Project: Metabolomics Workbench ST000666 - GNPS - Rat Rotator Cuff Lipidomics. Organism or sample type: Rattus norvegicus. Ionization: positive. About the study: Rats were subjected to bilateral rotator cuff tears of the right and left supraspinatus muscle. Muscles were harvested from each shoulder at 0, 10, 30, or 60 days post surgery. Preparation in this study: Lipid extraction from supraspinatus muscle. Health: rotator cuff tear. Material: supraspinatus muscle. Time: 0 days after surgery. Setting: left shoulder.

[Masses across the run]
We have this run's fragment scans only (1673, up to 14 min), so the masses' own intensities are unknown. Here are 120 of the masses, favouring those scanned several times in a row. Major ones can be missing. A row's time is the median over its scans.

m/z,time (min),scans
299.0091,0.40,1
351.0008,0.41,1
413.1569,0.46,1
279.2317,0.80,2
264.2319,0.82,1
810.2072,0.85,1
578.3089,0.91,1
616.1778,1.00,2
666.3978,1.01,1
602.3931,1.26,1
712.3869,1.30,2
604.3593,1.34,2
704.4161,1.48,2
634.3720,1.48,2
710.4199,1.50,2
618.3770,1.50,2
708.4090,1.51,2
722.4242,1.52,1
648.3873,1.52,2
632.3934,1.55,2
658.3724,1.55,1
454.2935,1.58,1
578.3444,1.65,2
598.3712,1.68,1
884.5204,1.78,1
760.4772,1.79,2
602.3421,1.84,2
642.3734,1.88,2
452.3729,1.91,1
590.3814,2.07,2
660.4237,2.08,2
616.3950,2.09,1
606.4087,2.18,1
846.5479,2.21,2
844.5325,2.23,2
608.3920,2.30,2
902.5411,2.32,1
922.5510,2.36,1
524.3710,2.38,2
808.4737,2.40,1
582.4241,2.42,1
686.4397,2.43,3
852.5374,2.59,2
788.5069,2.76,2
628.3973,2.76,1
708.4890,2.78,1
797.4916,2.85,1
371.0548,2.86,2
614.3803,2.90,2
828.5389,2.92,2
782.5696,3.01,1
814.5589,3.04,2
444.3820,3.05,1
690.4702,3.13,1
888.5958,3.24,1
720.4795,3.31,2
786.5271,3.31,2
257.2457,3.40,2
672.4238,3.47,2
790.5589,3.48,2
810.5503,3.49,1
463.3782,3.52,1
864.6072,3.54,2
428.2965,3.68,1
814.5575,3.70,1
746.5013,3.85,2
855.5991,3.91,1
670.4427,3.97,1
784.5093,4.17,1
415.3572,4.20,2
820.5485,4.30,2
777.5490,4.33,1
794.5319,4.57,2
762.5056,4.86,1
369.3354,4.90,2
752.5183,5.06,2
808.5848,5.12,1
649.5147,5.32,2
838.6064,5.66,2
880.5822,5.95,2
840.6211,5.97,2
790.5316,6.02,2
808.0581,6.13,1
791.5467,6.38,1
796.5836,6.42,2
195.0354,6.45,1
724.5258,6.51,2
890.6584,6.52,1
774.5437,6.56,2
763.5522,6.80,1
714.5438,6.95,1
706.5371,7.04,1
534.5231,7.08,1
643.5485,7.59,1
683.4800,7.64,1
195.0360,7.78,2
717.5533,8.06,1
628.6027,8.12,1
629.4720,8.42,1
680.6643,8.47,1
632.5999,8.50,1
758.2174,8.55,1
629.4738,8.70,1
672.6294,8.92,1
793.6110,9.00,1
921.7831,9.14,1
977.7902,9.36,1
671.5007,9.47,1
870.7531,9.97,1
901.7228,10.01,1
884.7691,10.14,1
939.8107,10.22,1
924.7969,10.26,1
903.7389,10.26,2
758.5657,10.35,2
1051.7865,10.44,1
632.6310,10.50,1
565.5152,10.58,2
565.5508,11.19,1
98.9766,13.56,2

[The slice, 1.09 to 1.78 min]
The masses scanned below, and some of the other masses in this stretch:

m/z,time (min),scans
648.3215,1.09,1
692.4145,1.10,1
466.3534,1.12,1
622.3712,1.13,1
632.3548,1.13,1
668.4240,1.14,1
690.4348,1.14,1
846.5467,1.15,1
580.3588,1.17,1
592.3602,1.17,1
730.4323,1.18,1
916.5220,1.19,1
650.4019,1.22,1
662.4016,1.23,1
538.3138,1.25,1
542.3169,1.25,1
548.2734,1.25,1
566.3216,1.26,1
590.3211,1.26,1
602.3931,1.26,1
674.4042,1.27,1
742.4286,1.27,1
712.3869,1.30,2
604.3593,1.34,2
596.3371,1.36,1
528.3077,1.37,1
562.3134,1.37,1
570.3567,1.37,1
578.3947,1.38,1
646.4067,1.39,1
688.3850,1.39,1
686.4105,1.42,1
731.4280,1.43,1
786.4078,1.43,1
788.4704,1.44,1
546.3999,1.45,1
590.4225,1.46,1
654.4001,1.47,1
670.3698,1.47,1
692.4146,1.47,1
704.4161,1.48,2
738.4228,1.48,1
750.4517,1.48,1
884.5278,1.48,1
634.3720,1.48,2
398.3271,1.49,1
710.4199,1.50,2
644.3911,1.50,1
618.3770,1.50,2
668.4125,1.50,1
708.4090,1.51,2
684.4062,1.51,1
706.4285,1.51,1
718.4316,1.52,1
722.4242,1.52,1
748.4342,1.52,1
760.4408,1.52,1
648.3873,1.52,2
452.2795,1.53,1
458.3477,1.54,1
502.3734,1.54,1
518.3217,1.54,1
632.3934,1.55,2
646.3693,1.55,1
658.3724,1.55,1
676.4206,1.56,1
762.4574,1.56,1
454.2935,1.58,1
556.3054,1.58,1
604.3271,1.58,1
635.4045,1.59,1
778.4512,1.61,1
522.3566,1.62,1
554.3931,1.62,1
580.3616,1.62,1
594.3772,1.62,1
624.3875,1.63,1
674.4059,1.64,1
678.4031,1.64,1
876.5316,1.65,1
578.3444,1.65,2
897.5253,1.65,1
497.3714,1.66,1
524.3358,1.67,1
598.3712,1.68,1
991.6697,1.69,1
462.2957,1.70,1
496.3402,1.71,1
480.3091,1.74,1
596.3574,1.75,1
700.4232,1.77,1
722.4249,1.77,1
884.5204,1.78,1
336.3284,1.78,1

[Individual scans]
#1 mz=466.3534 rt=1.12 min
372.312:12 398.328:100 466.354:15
Tentative formulas, best first: C27H48NO5+ 0.47.

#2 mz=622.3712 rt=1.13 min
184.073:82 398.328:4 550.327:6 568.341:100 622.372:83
A weak lead: PC 22:2;O2, C30H56NO10P, [M+H]+.
Annotated peaks: 398.328: C23H44NO4+; 568.341: C30H51NO7P+; 622.372: C30H57NO10P+ (precursor)

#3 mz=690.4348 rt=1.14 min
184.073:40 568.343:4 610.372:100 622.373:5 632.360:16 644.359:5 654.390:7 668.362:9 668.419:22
Tentative formulas, best first: C42H60NO7+ 0.23.

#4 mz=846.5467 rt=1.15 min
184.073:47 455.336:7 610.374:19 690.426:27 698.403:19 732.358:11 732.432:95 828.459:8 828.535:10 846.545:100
Ion formula probably C44H81NO12P+.

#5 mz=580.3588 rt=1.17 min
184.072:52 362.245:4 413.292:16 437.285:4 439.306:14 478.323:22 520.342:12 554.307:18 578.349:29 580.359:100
A weak lead: PC 20:1;O, C28H54NO9P, [M+H]+. The call may need more than this one scan.
Annotated peaks: 362.245: C18H37NO4P+; 413.292: C23H41O6+; 439.306: C25H43O6+; 520.342: C26H51NO7P+; 580.359: C28H55NO9P+ (precursor)

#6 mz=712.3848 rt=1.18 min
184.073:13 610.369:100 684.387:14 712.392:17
Tentative formulas, best first: C43H54NO8+ 0.09.

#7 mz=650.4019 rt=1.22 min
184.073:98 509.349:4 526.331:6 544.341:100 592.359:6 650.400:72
Ion formula probably C32H61NO10P+.
Annotated peaks: 509.349: C29H49O7+; 544.341: C28H51NO7P+; 592.359: C29H55NO9P+; 650.400: C32H61NO10P+ (precursor)

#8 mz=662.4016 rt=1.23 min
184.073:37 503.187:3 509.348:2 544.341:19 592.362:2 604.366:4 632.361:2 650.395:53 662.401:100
Ion formula probably C33H61NO10P+. Likely class: Glycerophospholipids.
Annotated peaks: 509.348: C29H49O7+; 544.341: C28H51NO7P+; 592.362: C29H55NO9P+; 662.401: C33H61NO10P+ (precursor)

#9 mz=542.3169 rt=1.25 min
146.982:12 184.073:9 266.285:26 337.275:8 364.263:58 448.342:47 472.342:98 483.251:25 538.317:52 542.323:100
Ion formula probably C26H50NNaO7P+. This scan alone may not settle the call.

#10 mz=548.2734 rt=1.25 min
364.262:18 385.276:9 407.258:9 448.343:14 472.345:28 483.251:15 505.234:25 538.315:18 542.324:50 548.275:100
Ion formula C27H44NNaO7P+; adduct and structure open. This ion alone may not settle the call.

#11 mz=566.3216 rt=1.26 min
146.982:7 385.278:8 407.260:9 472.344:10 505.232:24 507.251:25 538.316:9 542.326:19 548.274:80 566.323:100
Ion formula C28H50NNaO7P+; adduct and structure open. This scan alone may not settle the call.

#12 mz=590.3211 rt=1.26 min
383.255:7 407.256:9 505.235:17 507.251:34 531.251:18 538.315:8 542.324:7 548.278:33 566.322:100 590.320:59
Ion formula probably C30H50NNaO7P+.

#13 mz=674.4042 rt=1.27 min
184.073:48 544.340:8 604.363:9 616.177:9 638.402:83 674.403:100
Tentative formulas, best first: C41H56NO7+ 0.28.

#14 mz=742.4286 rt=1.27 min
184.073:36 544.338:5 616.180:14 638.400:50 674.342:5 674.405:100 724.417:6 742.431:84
Tentative formulas, best first: C45H60NO8+ 0.54. The first would be C45H59NO8 as [M+H]+. Under C45H60NO8+: assigned ions: 724.417 C45H58NO7+, 674.405 C41H56NO7+.

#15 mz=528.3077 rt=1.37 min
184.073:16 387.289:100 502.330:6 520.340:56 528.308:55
Ion formula probably C27H47NO7P+. Likely class: Glycerophospholipids.
Annotated peaks: 387.289: C25H39O3+; 528.308: C27H47NO7P+ (precursor)

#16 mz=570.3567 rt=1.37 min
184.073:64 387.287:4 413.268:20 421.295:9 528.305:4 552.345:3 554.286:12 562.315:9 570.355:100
Ion formula probably C30H53NO7P+. This scan alone may not settle the call.
Annotated peaks: 552.345: C30H51NO6P+; 570.355: C30H53NO7P+ (precursor)

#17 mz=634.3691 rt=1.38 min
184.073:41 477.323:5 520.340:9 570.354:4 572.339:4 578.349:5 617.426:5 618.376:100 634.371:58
Tentative formulas, best first: C38H52NO7+ 0.20; C36H53NNaO7+ 0.09.

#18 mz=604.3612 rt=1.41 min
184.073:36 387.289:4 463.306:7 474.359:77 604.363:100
Tentative formulas, best first: C37H50NO6+ 0.34; C30H55NO9P+ 0.23.

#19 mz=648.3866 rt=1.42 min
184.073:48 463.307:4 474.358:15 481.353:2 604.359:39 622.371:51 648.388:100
Tentative formulas, best first: C32H59NO10P+ 0.74. The first would be C32H58NO10P as [M+H]+. Under C32H59NO10P+: peaks explained: 622.371 C30H57NO10P+, 604.359 C30H55NO9P+, 481.353 C28H49O6+, 474.358 C29H48NO4+, 463.307 C27H43O6+.

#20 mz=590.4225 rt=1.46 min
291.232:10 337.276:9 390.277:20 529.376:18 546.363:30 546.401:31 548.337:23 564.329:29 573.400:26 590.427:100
Ion formula probably C31H60NO9+. This scan alone may not settle the call.

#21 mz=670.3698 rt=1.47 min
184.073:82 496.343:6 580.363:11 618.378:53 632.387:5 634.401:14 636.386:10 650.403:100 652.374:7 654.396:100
Ion formula probably C34H57NO10P+.

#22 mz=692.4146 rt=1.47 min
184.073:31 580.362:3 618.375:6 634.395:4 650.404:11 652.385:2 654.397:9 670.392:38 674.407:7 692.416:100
Precursor loses H2O to 674.407, C2H2O to 650.404.

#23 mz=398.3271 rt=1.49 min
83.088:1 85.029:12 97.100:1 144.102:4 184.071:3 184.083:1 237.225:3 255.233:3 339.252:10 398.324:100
Fragments are those of a acylcarnitine. Mass fits CAR 16:1, C23H43NO4, as [M+H]+.
Annotated peaks: 85.029: C4H5O2+; 97.100: C7H13+; 144.102: C7H14NO2+; 255.233: C16H31O2+; 339.252: C20H35O4+; 398.324: C23H44NO4+ (precursor)

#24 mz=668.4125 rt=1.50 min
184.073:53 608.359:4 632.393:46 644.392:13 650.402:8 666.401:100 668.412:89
Tentative formulas, best first: C32H63NO11P+ 0.79; C37H59NNaO8+ 0.21. The first would be C32H62NO11P as [M+H]+. Under C32H63NO11P+: assigned ions: 650.402 C32H61NO10P+, 632.393 C32H59NO9P+, 608.359 C29H55NO10P+. Precursor loses 2 H2O to 632.393.

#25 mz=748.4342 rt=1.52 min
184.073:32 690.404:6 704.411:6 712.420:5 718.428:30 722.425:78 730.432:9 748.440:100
Tentative formulas, best first: C37H67NO12P+ 0.09. Precursor loses CH2O to 718.428.

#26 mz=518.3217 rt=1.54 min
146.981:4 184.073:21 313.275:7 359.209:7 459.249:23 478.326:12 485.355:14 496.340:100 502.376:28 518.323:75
Ion formula C24H50NNaO7P+; adduct and structure open. Much of the strong signal is not assigned to this ion.

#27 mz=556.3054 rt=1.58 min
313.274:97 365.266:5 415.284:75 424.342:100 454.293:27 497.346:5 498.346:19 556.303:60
Ion formula probably C28H47NO8P+.
Annotated peaks: 313.274: C19H37O3+; 415.284: C26H39O4+; 424.342: C25H46NO4+; 556.303: C28H47NO8P+ (precursor)

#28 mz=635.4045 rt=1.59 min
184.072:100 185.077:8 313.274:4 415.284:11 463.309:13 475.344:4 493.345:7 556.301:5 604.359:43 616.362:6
Ion formula probably C31H60N2O9P+. This ion alone may not settle the call.
Annotated peaks: 313.274: C19H37O3+; 415.284: C19H44O7P+; 493.345: C29H50O4P+; 604.359: C30H55NO9P+

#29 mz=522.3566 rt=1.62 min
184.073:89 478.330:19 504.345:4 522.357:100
Ion formula C26H53NO7P+; adduct and structure open. Likely class: Glycerophospholipids.
Annotated peaks: 478.330: C24H49NO6P+; 504.345: C26H51NO6P+; 522.357: C26H53NO7P+ (precursor)

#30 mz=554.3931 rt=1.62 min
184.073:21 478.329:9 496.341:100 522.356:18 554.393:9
Tentative formulas, best first: C33H52N3O4+ 0.13.

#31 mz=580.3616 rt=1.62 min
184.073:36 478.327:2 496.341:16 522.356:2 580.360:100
Tentative formulas, best first: C35H50NO6+ 0.57; C28H55NO9P+ 0.15. Under C35H50NO6+: fragment formulas: 522.356 C33H48NO4+, 496.341 C31H46NO4+.

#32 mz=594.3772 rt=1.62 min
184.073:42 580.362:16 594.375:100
A weak lead: PC 21:1;O, C29H56NO9P, [M+H]+.
Annotated peaks: 580.362: C28H55NO9P+; 594.375: C29H57NO9P+ (precursor)

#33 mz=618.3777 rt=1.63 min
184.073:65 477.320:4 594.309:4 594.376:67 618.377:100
Tentative formulas, best first: C38H52NO6+ 0.37.

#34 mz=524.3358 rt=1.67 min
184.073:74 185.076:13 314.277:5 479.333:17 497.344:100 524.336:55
Ion formula probably C25H51NO8P+. This scan alone may not settle the call.

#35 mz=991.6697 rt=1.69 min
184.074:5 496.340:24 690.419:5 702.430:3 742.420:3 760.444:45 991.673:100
A weak lead: LPC 16:0, C24H50NO7P, [2M+H]+. This ion alone may not settle the call.

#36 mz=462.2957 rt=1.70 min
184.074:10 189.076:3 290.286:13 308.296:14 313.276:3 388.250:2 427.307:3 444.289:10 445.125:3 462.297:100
A weak lead: LPE O-18:3, C23H44NO6P, [M+H]+.
Annotated peaks: 290.286: C20H36N+; 308.296: C20H38NO+; 313.276: C22H35N+•; 444.289: C23H43NO5P+; 462.297: C23H45NO6P+ (precursor)

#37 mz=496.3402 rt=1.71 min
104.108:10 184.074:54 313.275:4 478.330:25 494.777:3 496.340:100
Comes out with scan 35, and the two masses fit one molecule, C24H50NO7P, as [2M+H]+ there and [M+H]+ here. Level 3: LPC 16:0 | C24H50NO7P | [M+H]+.
Annotated peaks: 313.275: C19H37O3+; 478.330: C24H49NO6P+; 496.340: C24H51NO7P+ (precursor)

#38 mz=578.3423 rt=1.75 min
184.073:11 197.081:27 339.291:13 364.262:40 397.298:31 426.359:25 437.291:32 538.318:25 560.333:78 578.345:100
Tentative formulas, best first: C30H48N3O8+ 0.36. Precursor loses H2O to 560.333.

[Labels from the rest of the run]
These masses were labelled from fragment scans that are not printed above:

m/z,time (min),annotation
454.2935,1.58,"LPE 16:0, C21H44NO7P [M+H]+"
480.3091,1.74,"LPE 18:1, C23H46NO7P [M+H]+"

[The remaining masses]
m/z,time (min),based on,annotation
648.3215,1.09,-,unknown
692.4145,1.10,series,"likely a PEG-type polymer or detergent, one of a series 44.026 Da apart in neutral mass"
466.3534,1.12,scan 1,unknown
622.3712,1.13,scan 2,"tentatively PC 22:2;O2, C30H56NO10P [M+H]+"
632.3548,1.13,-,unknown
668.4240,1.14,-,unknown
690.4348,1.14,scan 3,unknown
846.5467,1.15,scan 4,tentatively C44H81NO12P+
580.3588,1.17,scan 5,"tentatively PC 20:1;O, C28H54NO9P [M+H]+"
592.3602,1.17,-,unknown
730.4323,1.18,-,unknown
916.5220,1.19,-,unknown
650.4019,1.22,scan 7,tentatively C32H61NO10P+
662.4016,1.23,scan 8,tentatively C33H61NO10P+
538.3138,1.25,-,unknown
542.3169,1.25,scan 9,tentatively C26H50NNaO7P+
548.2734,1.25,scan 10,probably C27H44NNaO7P+
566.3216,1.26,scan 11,probably C28H50NNaO7P+
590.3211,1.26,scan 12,tentatively C30H50NNaO7P+
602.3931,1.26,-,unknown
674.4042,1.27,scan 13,unknown
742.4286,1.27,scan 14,unknown
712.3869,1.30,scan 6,unknown
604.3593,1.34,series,"likely a PEG-type polymer or detergent, one of a series 44.026 Da apart in neutral mass"
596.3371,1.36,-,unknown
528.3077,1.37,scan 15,tentatively C27H47NO7P+
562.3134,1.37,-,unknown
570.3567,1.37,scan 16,tentatively C30H53NO7P+
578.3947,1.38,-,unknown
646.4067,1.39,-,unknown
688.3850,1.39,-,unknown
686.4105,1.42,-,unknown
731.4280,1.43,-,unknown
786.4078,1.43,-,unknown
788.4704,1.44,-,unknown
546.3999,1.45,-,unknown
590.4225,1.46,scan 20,tentatively C31H60NO9+
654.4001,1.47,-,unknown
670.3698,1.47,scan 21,tentatively C34H57NO10P+
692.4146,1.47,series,"likely a PEG-type polymer or detergent, one of a series 44.026 Da apart in neutral mass"
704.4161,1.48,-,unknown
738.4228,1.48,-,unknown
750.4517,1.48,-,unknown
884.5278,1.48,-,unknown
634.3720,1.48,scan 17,unknown
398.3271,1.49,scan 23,"CAR 16:1, C23H43NO4 [M+H]+"
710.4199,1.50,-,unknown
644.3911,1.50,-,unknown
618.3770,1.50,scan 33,unknown
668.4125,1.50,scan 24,unknown
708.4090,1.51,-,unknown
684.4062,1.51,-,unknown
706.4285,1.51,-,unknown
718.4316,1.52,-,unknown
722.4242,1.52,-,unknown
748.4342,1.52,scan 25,unknown
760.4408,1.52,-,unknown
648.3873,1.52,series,"likely a PEG-type polymer or detergent, one of a series 44.026 Da apart in neutral mass"
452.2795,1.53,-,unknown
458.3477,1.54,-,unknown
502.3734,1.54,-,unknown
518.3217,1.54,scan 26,probably C24H50NNaO7P+ (the spectrum may be mixed)
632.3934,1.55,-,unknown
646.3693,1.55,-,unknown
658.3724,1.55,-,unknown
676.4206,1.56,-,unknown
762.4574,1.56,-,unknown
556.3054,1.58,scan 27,tentatively C28H47NO8P+
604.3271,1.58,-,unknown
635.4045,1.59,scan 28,tentatively C31H60N2O9P+
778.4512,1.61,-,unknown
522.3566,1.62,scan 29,C26H53NO7P+
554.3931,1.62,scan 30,unknown
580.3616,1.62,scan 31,unknown
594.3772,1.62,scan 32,"tentatively PC 21:1;O, C29H56NO9P [M+H]+"
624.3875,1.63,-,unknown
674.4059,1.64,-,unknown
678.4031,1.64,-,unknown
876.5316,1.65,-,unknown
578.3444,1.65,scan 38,unknown
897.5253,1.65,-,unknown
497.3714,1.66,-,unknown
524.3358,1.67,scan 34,tentatively C25H51NO8P+
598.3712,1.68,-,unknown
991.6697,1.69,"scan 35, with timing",probably [2M+H]+ of the molecule that gives 496.3402 (LPC 16:0)
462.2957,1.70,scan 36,"tentatively LPE O-18:3, C23H44NO6P [M+H]+"
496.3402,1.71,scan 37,"LPC 16:0, C24H50NO7P [M+H]+"
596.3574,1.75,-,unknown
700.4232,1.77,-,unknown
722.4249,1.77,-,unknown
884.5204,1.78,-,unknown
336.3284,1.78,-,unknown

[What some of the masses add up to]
- At 1.71 min, 2 masses probably come from one molecule, LPC 16:0 (C24H50NO7P): 496.3402 [M+H]+ and 991.6697 [2M+H]+.